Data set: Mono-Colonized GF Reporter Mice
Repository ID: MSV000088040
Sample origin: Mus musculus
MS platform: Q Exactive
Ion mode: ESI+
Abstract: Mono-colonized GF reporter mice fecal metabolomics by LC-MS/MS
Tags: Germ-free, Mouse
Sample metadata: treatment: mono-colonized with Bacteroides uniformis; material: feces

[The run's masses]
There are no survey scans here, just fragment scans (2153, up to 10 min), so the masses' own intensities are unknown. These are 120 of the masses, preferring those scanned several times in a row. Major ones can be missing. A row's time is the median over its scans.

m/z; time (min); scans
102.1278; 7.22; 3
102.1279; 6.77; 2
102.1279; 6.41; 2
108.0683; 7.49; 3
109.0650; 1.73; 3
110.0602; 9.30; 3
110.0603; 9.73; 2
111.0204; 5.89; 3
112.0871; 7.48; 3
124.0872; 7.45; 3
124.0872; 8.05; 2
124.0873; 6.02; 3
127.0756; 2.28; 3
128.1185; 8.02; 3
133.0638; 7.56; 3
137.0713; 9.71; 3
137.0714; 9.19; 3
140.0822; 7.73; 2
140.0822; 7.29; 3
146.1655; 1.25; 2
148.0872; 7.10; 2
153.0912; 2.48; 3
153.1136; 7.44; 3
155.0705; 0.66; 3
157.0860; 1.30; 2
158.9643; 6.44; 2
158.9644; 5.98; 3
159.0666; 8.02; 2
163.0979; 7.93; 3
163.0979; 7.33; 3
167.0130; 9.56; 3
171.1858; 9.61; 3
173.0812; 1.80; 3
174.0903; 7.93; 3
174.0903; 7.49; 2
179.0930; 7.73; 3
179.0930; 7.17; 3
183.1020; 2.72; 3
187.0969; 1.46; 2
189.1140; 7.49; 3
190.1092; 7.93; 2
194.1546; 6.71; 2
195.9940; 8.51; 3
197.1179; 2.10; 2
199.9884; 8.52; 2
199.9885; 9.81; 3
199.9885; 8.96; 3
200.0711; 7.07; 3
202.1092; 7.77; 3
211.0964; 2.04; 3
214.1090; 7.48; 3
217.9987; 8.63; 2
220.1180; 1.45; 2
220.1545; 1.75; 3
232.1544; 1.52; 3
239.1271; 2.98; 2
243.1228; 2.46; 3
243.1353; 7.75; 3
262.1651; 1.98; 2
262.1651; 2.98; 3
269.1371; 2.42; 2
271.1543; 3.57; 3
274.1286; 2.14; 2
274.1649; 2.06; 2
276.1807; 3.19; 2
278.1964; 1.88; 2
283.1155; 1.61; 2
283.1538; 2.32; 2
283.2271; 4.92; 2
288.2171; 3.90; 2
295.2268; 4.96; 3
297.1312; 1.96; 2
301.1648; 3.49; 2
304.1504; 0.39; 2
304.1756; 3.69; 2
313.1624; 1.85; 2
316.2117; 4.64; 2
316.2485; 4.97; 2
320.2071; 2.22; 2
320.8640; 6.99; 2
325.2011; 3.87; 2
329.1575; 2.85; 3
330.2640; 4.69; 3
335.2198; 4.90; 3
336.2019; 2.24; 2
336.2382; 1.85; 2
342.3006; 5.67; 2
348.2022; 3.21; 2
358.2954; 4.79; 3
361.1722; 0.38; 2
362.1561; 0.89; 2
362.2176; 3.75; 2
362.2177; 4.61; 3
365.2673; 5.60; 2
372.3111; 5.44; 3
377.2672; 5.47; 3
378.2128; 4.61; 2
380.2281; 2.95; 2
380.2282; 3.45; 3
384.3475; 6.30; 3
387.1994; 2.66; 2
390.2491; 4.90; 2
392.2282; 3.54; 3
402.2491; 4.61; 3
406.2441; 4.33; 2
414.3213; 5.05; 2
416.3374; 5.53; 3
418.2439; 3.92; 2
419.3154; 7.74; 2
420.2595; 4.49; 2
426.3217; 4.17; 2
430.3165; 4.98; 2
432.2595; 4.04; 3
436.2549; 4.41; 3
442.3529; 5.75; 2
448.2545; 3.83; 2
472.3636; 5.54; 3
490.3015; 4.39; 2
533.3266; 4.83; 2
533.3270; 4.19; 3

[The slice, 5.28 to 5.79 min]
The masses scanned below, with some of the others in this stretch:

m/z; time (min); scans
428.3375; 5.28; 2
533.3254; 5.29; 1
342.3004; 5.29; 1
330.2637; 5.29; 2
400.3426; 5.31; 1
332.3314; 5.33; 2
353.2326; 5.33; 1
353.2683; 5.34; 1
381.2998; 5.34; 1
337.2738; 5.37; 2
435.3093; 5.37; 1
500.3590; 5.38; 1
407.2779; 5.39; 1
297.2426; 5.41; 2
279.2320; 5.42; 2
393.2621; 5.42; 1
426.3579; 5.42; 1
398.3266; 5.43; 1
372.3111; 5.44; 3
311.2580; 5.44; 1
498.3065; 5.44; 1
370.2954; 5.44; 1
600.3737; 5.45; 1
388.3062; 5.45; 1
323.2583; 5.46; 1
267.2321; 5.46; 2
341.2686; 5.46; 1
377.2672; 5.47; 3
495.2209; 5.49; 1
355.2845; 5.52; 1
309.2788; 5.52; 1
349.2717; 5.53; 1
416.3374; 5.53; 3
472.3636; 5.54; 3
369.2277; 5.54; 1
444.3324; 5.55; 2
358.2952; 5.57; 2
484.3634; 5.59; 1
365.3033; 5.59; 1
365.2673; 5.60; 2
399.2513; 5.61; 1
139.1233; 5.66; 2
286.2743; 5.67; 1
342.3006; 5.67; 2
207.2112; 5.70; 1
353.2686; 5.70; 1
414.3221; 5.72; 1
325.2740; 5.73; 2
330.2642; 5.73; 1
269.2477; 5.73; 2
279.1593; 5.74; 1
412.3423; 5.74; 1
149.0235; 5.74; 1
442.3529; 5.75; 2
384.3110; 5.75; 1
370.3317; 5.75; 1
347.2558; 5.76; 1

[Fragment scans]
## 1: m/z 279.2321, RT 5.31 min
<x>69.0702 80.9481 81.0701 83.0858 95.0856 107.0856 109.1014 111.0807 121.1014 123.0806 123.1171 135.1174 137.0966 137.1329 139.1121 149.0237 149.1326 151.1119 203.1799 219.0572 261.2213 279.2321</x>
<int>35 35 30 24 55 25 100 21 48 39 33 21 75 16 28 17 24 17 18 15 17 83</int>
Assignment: Ion formula C18H31O2+; adduct and structure open.
Peak formulas, by exact mass:
69.0702 C5H9+
81.0701 C6H9+
83.0858 C6H11+
95.0856 C7H11+
107.0856 C8H11+
109.1014 C8H13+
111.0807 C7H11O+
123.1171 C9H15+
135.1174 C10H15+
137.1329 C10H17+
139.1121 C9H15O+
149.1326 C11H17+
151.1119 C10H15O+
203.1799 C15H23+
261.2213 C18H29O+
279.2321 C18H31O2+ precursor

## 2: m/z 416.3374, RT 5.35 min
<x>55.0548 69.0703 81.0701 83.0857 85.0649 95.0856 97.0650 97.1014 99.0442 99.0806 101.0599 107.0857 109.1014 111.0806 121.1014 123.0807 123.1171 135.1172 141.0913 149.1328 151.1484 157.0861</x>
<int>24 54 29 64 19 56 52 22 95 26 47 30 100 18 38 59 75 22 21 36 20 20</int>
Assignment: Ion formula C23H46NO5+; adduct and structure open.
Peak formulas, by exact mass:
55.0548 C4H7+
69.0703 C5H9+
81.0701 C6H9+
83.0857 C6H11+
85.0649 C5H9O+
95.0856 C7H11+
97.0650 C6H9O+
97.1014 C7H13+
99.0442 C5H7O2+
99.0806 C6H11O+
101.0599 C5H9O2+
107.0857 C8H11+
109.1014 C8H13+
111.0806 C7H11O+
123.1171 C9H15+
135.1172 C10H15+
141.0913 C8H13O2+
149.1328 C11H17+
151.1484 C11H19+
157.0861 C8H13O3+

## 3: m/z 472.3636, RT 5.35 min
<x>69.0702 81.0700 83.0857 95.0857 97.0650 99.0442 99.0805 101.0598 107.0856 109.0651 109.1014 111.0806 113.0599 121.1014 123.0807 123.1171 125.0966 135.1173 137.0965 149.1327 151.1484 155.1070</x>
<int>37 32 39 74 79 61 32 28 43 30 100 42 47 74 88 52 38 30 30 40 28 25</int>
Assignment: Ion formula C26H50NO6+; adduct and structure open.
Peak formulas, by exact mass:
69.0702 C5H9+
81.0700 C6H9+
83.0857 C6H11+
95.0857 C7H11+
97.0650 C6H9O+
99.0442 C5H7O2+
99.0805 C6H11O+
101.0598 C5H9O2+
107.0856 C8H11+
109.0651 C7H9O+
109.1014 C8H13+
111.0806 C7H11O+
113.0599 C6H9O2+
123.1171 C9H15+
125.0966 C8H13O+
135.1173 C10H15+
149.1327 C11H17+
151.1484 C11H19+
155.1070 C9H15O2+

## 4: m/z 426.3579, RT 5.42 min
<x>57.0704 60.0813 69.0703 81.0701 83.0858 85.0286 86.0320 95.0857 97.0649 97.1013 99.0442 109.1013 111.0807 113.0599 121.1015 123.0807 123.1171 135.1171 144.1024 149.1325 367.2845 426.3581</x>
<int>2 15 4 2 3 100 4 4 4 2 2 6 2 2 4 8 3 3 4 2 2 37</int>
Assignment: Fragments are those of a acylcarnitine. Mass fits CAR 18:1, C25H47NO4, as [M+H]+.
Peak formulas, by exact mass:
60.0813 C3H10N+
69.0703 C5H9+
85.0286 C4H5O2+
95.0857 C7H11+
109.1013 C8H13+
426.3581 C25H48NO4+ precursor

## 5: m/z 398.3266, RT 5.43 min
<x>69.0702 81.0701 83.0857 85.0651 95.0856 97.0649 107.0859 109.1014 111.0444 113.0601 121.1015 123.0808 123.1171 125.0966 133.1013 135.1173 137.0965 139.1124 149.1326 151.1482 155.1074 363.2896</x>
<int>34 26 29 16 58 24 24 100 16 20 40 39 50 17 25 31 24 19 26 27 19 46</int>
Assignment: Ion formula C23H44NO4+; adduct and structure open.
Peak formulas, by exact mass:
69.0702 C5H9+
81.0701 C6H9+
83.0857 C6H11+
85.0651 C5H9O+
95.0856 C7H11+
97.0649 C6H9O+
107.0859 C8H11+
109.1014 C8H13+
111.0444 C6H7O2+
113.0601 C6H9O2+
123.1171 C9H15+
125.0966 C8H13O+
133.1013 C10H13+
135.1173 C10H15+
139.1124 C9H15O+
149.1326 C11H17+
151.1482 C11H19+
155.1074 C9H15O2+
363.2896 C23H39O3+

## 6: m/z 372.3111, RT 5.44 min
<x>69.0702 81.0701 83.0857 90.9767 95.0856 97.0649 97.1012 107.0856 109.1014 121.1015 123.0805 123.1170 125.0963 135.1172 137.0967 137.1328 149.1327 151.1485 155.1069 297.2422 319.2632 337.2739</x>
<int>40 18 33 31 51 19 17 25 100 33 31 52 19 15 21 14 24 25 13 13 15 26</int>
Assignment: Ion formula C21H42NO4+; adduct and structure open.
Peak formulas, by exact mass:
69.0702 C5H9+
81.0701 C6H9+
83.0857 C6H11+
95.0856 C7H11+
97.0649 C6H9O+
97.1012 C7H13+
107.0856 C8H11+
109.1014 C8H13+
123.1170 C9H15+
125.0963 C8H13O+
135.1172 C10H15+
137.1328 C10H17+
149.1327 C11H17+
151.1485 C11H19+
155.1069 C9H15O2+
297.2422 C18H33O3+
319.2632 C21H35O2+
337.2739 C21H37O3+

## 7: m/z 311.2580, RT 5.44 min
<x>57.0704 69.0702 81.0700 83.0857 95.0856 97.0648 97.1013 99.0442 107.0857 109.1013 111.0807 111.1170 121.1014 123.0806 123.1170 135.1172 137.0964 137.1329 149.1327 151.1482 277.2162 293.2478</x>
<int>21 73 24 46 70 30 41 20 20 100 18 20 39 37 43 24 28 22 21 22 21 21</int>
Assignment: Ion formula C19H35O3+; adduct and structure open.
Peak formulas, by exact mass:
57.0704 C4H9+
69.0702 C5H9+
81.0700 C6H9+
83.0857 C6H11+
95.0856 C7H11+
97.0648 C6H9O+
97.1013 C7H13+
99.0442 C5H7O2+
107.0857 C8H11+
109.1013 C8H13+
111.0807 C7H11O+
111.1170 C8H15+
123.1170 C9H15+
135.1172 C10H15+
137.1329 C10H17+
149.1327 C11H17+
151.1482 C11H19+
277.2162 C18H29O2+
293.2478 C19H33O2+

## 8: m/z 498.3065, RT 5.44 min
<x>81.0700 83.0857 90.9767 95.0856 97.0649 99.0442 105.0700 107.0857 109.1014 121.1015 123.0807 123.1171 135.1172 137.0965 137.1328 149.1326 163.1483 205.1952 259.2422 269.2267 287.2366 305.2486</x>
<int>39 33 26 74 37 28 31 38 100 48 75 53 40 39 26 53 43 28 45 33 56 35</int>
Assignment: Ion formula C26H44NO8+; adduct and structure open.
Peak formulas, by exact mass:
81.0700 C6H9+
83.0857 C6H11+
95.0856 C7H11+
97.0649 C6H9O+
99.0442 C5H7O2+
105.0700 C8H9+
107.0857 C8H11+
109.1014 C8H13+
123.1171 C9H15+
135.1172 C10H15+
137.1328 C10H17+
149.1326 C11H17+
163.1483 C12H19+
205.1952 C15H25+
259.2422 C19H31+
269.2267 C20H29+
287.2366 C20H31O+
305.2486 C20H33O2+

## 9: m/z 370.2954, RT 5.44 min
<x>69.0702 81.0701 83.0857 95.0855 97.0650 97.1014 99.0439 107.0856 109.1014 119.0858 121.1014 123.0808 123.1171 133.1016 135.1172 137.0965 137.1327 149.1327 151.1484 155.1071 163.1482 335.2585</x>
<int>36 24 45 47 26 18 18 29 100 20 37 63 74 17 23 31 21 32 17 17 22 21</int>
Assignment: Ion formula C21H40NO4+; adduct and structure open.
Peak formulas, by exact mass:
69.0702 C5H9+
81.0701 C6H9+
83.0857 C6H11+
95.0855 C7H11+
97.0650 C6H9O+
97.1014 C7H13+
99.0439 C5H7O2+
107.0856 C8H11+
109.1014 C8H13+
119.0858 C9H11+
123.1171 C9H15+
133.1016 C10H13+
135.1172 C10H15+
137.1327 C10H17+
149.1327 C11H17+
151.1484 C11H19+
155.1071 C9H15O2+
163.1482 C12H19+
335.2585 C21H35O3+

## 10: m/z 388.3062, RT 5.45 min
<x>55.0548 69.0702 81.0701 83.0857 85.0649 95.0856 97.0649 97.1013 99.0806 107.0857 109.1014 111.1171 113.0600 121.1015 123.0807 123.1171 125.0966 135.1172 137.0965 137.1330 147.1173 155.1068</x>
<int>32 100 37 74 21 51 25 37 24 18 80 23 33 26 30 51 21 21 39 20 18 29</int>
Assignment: Ion formula C21H42NO5+; adduct and structure open.
Peak formulas, by exact mass:
55.0548 C4H7+
69.0702 C5H9+
81.0701 C6H9+
83.0857 C6H11+
85.0649 C5H9O+
95.0856 C7H11+
97.0649 C6H9O+
97.1013 C7H13+
99.0806 C6H11O+
107.0857 C8H11+
109.1014 C8H13+
111.1171 C8H15+
113.0600 C6H9O2+
123.1171 C9H15+
125.0966 C8H13O+
135.1172 C10H15+
137.1330 C10H17+
147.1173 C11H15+
155.1068 C9H15O2+

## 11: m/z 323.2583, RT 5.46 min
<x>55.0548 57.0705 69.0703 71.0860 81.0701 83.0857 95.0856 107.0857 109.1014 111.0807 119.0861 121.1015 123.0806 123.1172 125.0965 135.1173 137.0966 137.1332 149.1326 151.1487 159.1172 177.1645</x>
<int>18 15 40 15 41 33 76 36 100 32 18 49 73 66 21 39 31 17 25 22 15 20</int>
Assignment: Ion formula C20H35O3+; adduct and structure open.
Peak formulas, by exact mass:
55.0548 C4H7+
57.0705 C4H9+
69.0703 C5H9+
71.0860 C5H11+
81.0701 C6H9+
83.0857 C6H11+
95.0856 C7H11+
107.0857 C8H11+
109.1014 C8H13+
111.0807 C7H11O+
119.0861 C9H11+
123.1172 C9H15+
125.0965 C8H13O+
135.1173 C10H15+
137.1332 C10H17+
149.1326 C11H17+
151.1487 C11H19+
159.1172 C12H15+
177.1645 C13H21+

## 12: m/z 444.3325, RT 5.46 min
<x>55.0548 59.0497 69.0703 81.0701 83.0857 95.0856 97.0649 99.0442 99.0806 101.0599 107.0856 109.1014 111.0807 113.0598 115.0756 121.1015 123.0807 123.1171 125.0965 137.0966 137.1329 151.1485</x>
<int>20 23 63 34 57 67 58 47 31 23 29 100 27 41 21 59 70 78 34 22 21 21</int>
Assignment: Ion C24H46NO6+, likely [M+NH4]+ of C24H42O6; structure open.
Peak formulas, by exact mass:
55.0548 C4H7+
59.0497 C3H7O+
69.0703 C5H9+
81.0701 C6H9+
83.0857 C6H11+
95.0856 C7H11+
97.0649 C6H9O+
99.0442 C5H7O2+
99.0806 C6H11O+
101.0599 C5H9O2+
107.0856 C8H11+
109.1014 C8H13+
111.0807 C7H11O+
113.0598 C6H9O2+
115.0756 C6H11O2+
123.1171 C9H15+
125.0965 C8H13O+
137.1329 C10H17+
151.1485 C11H19+

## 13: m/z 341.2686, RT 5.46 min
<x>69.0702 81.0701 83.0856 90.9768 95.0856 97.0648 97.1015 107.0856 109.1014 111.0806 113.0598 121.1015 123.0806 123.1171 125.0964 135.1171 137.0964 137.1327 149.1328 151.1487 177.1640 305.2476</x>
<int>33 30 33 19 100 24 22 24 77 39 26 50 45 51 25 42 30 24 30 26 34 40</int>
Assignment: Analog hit: FA 18:1;O2 | [M+H-H2O]+ | delta +44.0262 | +C2H4O. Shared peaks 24, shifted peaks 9. That gives C20H37O4+. The scaffold is a hypothesis.
Peak formulas, by exact mass:
69.0702 C5H9+
81.0701 C6H9+
83.0856 C6H11+
95.0856 C7H11+
97.0648 C6H9O+
97.1015 C7H13+
107.0856 C8H11+
109.1014 C8H13+
111.0806 C7H11O+
113.0598 C6H9O2+
123.1171 C9H15+
125.0964 C8H13O+
135.1171 C10H15+
137.1327 C10H17+
149.1328 C11H17+
151.1487 C11H19+
305.2476 C20H33O2+

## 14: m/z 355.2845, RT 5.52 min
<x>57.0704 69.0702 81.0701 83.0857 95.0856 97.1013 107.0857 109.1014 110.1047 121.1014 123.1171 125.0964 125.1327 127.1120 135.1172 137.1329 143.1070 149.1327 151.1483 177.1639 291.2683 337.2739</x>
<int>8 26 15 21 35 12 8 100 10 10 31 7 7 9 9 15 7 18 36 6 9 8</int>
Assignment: Ion C21H39O4+, likely [M+H]+ of C21H38O4; structure open.
Peak formulas, by exact mass:
57.0704 C4H9+
69.0702 C5H9+
81.0701 C6H9+
83.0857 C6H11+
95.0856 C7H11+
97.1013 C7H13+
107.0857 C8H11+
109.1014 C8H13+
123.1171 C9H15+
125.0964 C8H13O+
125.1327 C9H17+
127.1120 C8H15O+
135.1172 C10H15+
137.1329 C10H17+
143.1070 C8H15O2+
149.1327 C11H17+
151.1483 C11H19+
177.1639 C13H21+
291.2683 C20H35O+
337.2739 C21H37O3+

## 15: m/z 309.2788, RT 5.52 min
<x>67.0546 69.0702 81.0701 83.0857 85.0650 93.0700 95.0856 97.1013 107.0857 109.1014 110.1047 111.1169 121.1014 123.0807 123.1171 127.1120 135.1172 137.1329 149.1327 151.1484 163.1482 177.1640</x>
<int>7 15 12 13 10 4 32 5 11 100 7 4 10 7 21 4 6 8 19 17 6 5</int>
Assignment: Ion formula C20H37O2+; adduct and structure open.
Peak formulas, by exact mass:
67.0546 C5H7+
69.0702 C5H9+
81.0701 C6H9+
83.0857 C6H11+
85.0650 C5H9O+
95.0856 C7H11+
97.1013 C7H13+
107.0857 C8H11+
109.1014 C8H13+
111.1169 C8H15+
123.1171 C9H15+
135.1172 C10H15+
137.1329 C10H17+
149.1327 C11H17+
151.1484 C11H19+
163.1482 C12H19+
177.1640 C13H21+

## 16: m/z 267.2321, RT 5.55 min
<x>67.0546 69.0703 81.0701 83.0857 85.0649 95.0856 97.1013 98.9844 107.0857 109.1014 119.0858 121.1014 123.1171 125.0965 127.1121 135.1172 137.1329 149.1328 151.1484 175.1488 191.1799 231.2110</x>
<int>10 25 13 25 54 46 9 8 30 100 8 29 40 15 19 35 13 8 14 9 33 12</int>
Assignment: Ion formula C17H31O2+; adduct and structure open.
Peak formulas, by exact mass:
67.0546 C5H7+
69.0703 C5H9+
81.0701 C6H9+
83.0857 C6H11+
85.0649 C5H9O+
95.0856 C7H11+
97.1013 C7H13+
107.0857 C8H11+
109.1014 C8H13+
119.0858 C9H11+
123.1171 C9H15+
125.0965 C8H13O+
127.1121 C8H15O+
135.1172 C10H15+
137.1329 C10H17+
149.1328 C11H17+
151.1484 C11H19+
191.1799 C14H23+
231.2110 C17H27+

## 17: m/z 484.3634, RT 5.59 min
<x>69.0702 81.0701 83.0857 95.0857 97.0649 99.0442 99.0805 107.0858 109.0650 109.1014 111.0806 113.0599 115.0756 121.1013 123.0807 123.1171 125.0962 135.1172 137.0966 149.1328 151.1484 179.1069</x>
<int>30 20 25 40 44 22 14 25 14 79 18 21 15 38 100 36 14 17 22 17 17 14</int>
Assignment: Ion formula C27H50NO6+; adduct and structure open.
Peak formulas, by exact mass:
69.0702 C5H9+
81.0701 C6H9+
83.0857 C6H11+
95.0857 C7H11+
97.0649 C6H9O+
99.0442 C5H7O2+
99.0805 C6H11O+
107.0858 C8H11+
109.0650 C7H9O+
109.1014 C8H13+
111.0806 C7H11O+
113.0599 C6H9O2+
115.0756 C6H11O2+
123.1171 C9H15+
125.0962 C8H13O+
135.1172 C10H15+
149.1328 C11H17+
151.1484 C11H19+
179.1069 C11H15O2+

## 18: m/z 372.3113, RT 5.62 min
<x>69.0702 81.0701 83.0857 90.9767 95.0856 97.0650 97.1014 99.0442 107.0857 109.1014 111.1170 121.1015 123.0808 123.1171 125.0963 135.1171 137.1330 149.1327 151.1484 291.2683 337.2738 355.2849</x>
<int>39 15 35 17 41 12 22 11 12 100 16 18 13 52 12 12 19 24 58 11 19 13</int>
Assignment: Elutes with scan 14, and together they fit one molecule, C21H38O4, as [M+H]+ there and [M+NH4]+ here. So this ion is probably C21H42NO4+.
Peak formulas, by exact mass:
69.0702 C5H9+
81.0701 C6H9+
83.0857 C6H11+
95.0856 C7H11+
97.0650 C6H9O+
97.1014 C7H13+
99.0442 C5H7O2+
107.0857 C8H11+
109.1014 C8H13+
111.1170 C8H15+
123.1171 C9H15+
125.0963 C8H13O+
135.1171 C10H15+
137.1330 C10H17+
149.1327 C11H17+
151.1484 C11H19+
291.2683 C20H35O+
337.2738 C21H37O3+
355.2849 C21H39O4+

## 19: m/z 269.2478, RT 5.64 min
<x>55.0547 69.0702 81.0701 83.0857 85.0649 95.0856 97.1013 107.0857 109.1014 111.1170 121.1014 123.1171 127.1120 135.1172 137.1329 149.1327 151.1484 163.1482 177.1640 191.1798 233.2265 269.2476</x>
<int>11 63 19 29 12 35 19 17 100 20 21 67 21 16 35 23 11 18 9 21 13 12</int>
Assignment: Ion formula C17H33O2+; adduct and structure open.
Peak formulas, by exact mass:
55.0547 C4H7+
69.0702 C5H9+
81.0701 C6H9+
83.0857 C6H11+
85.0649 C5H9O+
95.0856 C7H11+
97.1013 C7H13+
107.0857 C8H11+
109.1014 C8H13+
111.1170 C8H15+
123.1171 C9H15+
127.1120 C8H15O+
135.1172 C10H15+
137.1329 C10H17+
151.1484 C11H19+
191.1798 C14H23+
233.2265 C17H29+
269.2476 C17H33O2+ precursor

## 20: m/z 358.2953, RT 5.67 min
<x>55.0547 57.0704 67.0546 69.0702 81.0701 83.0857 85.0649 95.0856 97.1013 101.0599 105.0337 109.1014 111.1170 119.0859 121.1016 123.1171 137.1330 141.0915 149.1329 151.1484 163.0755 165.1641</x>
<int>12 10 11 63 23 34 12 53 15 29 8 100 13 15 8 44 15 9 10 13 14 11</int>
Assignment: Ion formula C20H40NO4+; adduct and structure open.
Peak formulas, by exact mass:
55.0547 C4H7+
57.0704 C4H9+
67.0546 C5H7+
69.0702 C5H9+
81.0701 C6H9+
83.0857 C6H11+
85.0649 C5H9O+
95.0856 C7H11+
97.1013 C7H13+
101.0599 C5H9O2+
105.0337 C7H5O+
109.1014 C8H13+
111.1170 C8H15+
119.0859 C9H11+
123.1171 C9H15+
137.1330 C10H17+
141.0915 C8H13O2+
149.1329 C11H17+
151.1484 C11H19+
163.0755 C10H11O2+
165.1641 C12H21+

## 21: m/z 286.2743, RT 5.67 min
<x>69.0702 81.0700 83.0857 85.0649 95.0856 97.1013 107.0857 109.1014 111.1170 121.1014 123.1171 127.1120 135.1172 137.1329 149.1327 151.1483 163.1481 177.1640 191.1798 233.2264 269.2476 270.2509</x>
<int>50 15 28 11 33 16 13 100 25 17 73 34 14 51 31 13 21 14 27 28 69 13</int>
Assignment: Ion C17H36NO2+, likely [M+NH4]+ of C17H32O2; structure open.
Peak formulas, by exact mass:
69.0702 C5H9+
81.0700 C6H9+
83.0857 C6H11+
85.0649 C5H9O+
95.0856 C7H11+
97.1013 C7H13+
107.0857 C8H11+
109.1014 C8H13+
111.1170 C8H15+
123.1171 C9H15+
127.1120 C8H15O+
135.1172 C10H15+
137.1329 C10H17+
149.1327 C11H17+
151.1483 C11H19+
191.1798 C14H23+
233.2264 C17H29+
269.2476 C17H33O2+

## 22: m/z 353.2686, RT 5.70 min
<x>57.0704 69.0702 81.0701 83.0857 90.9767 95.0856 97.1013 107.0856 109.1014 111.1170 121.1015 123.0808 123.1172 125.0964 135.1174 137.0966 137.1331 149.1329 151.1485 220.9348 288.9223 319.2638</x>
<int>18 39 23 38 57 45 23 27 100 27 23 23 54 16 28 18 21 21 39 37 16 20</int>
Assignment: Ion C21H37O4+, likely [M+H]+ of C21H36O4; structure open.
Peak formulas, by exact mass:
57.0704 C4H9+
69.0702 C5H9+
81.0701 C6H9+
83.0857 C6H11+
95.0856 C7H11+
97.1013 C7H13+
107.0856 C8H11+
109.1014 C8H13+
111.1170 C8H15+
123.1172 C9H15+
125.0964 C8H13O+
135.1174 C10H15+
137.1331 C10H17+
149.1329 C11H17+
151.1485 C11H19+

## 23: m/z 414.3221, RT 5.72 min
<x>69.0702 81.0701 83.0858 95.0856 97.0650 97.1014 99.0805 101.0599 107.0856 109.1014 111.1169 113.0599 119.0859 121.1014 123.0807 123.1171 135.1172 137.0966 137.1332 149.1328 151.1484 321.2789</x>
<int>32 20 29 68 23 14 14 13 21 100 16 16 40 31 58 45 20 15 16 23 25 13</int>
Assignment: Ion formula C23H44NO5+; adduct and structure open.
Peak formulas, by exact mass:
69.0702 C5H9+
81.0701 C6H9+
83.0858 C6H11+
95.0856 C7H11+
97.0650 C6H9O+
97.1014 C7H13+
99.0805 C6H11O+
101.0599 C5H9O2+
107.0856 C8H11+
109.1014 C8H13+
111.1169 C8H15+
113.0599 C6H9O2+
119.0859 C9H11+
123.1171 C9H15+
135.1172 C10H15+
137.1332 C10H17+
149.1328 C11H17+
151.1484 C11H19+
321.2789 C21H37O2+

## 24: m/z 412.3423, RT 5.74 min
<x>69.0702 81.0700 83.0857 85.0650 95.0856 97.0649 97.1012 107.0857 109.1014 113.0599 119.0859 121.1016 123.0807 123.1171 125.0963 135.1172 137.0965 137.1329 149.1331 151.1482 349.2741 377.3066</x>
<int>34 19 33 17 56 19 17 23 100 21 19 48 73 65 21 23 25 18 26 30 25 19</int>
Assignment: Ion formula C24H46NO4+; adduct and structure open. Likely class: Prenol lipids.
Peak formulas, by exact mass:
69.0702 C5H9+
81.0700 C6H9+
83.0857 C6H11+
85.0650 C5H9O+
95.0856 C7H11+
97.0649 C6H9O+
97.1012 C7H13+
107.0857 C8H11+
109.1014 C8H13+
113.0599 C6H9O2+
119.0859 C9H11+
123.1171 C9H15+
125.0963 C8H13O+
135.1172 C10H15+
137.1329 C10H17+
149.1331 C11H17+
151.1482 C11H19+
349.2741 C22H37O3+
377.3066 C24H41O3+

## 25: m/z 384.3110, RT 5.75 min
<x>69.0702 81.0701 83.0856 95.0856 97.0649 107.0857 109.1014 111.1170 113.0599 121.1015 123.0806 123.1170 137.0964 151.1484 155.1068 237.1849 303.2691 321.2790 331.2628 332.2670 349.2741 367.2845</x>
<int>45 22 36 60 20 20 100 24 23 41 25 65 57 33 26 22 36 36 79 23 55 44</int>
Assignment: Ion formula C22H42NO4+; adduct and structure open.
Peak formulas, by exact mass:
69.0702 C5H9+
81.0701 C6H9+
83.0856 C6H11+
95.0856 C7H11+
97.0649 C6H9O+
107.0857 C8H11+
109.1014 C8H13+
111.1170 C8H15+
113.0599 C6H9O2+
123.1170 C9H15+
151.1484 C11H19+
155.1068 C9H15O2+
237.1849 C15H25O2+
303.2691 C21H35O+
321.2790 C21H37O2+
331.2628 C22H35O2+
349.2741 C22H37O3+
367.2845 C22H39O4+

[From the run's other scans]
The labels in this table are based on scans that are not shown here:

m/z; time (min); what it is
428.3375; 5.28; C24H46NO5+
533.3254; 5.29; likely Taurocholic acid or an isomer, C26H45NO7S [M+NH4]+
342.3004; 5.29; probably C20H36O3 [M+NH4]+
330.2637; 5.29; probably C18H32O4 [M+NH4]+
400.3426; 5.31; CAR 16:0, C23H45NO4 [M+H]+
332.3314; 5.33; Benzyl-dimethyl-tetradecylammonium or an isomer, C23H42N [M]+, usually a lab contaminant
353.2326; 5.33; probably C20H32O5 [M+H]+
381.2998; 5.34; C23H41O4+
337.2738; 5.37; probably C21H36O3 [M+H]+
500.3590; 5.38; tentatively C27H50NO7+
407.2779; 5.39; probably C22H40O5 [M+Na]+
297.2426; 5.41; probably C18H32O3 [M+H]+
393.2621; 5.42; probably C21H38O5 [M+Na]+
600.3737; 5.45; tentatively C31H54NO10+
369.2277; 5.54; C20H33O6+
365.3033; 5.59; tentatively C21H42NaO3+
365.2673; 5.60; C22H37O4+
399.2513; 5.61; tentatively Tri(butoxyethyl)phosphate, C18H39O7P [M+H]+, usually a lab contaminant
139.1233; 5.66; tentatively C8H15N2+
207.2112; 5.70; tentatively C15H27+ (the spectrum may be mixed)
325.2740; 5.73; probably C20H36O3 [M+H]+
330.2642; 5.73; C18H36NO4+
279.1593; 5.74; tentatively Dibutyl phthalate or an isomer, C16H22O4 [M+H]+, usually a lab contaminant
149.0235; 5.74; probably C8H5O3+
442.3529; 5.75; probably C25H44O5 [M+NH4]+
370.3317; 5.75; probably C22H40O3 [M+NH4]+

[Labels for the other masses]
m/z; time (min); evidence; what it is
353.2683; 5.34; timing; probably [M+H-H2O]+ of the molecule that gives 393.2621 (C21H38O5)
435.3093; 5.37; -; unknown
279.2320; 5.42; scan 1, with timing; probably [M+H-H2O]+ of the molecule that gives 297.2426 (C18H32O3)
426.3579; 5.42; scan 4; CAR 18:1, C25H47NO4 [M+H]+
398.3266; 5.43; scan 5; C23H44NO4+
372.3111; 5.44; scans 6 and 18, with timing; probably [M+NH4]+ of the molecule that gives 355.2845 (C21H38O4)
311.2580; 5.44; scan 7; C19H35O3+
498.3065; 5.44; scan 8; C26H44NO8+
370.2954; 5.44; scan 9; C21H40NO4+
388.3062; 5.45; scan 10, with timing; probably [M+NH4]+ of the molecule that gives 393.2621 (C21H38O5)
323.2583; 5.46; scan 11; C20H35O3+
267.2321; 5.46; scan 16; C17H31O2+
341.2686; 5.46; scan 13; C20H37O4+
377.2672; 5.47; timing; probably [M+Na]+ of the molecule that gives 355.2845 (C21H38O4)
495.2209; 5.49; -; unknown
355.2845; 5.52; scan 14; probably C21H38O4 [M+H]+
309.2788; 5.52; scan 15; C20H37O2+
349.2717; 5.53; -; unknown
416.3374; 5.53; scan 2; C23H46NO5+
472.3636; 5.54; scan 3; C26H50NO6+
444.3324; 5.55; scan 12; probably C24H42O6 [M+NH4]+
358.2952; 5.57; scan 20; C20H40NO4+
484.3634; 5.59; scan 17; C27H50NO6+
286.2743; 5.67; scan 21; probably C17H32O2 [M+NH4]+
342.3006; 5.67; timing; probably [M+NH4]+ of the molecule that gives 325.2740 (C20H36O3)
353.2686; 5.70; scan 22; probably C21H36O4 [M+H]+
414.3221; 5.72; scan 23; C23H44NO5+
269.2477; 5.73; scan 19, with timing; probably [M+H]+ of the molecule that gives 286.2743 (C17H32O2)
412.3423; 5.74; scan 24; C24H46NO4+
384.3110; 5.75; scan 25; C22H42NO4+
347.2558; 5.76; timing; probably [M+Na]+ of the molecule that gives 325.2740 (C20H36O3)

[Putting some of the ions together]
- At 5.41 min, 2 masses probably come from one molecule, C18H32O3: 297.2426 [M+H]+ and 279.2320 [M+H-H2O]+.
- At 5.42 min, 3 masses probably come from one molecule, C21H38O5: 393.2621 [M+Na]+, 388.3062 [M+NH4]+ and 353.2683 [M+H-H2O]+.
- At 5.52 min, 3 masses probably come from one molecule, C21H38O4: 355.2845 [M+H]+, 377.2672 [M+Na]+ and 372.3111 [M+NH4]+.
- At 5.67 min, 2 masses probably come from one molecule, C17H32O2: 286.2743 [M+NH4]+ and 269.2477 [M+H]+.
- At 5.73 min, 3 masses probably come from one molecule, C20H36O3: 325.2740 [M+H]+, 347.2558 [M+Na]+ and 342.3006 [M+NH4]+.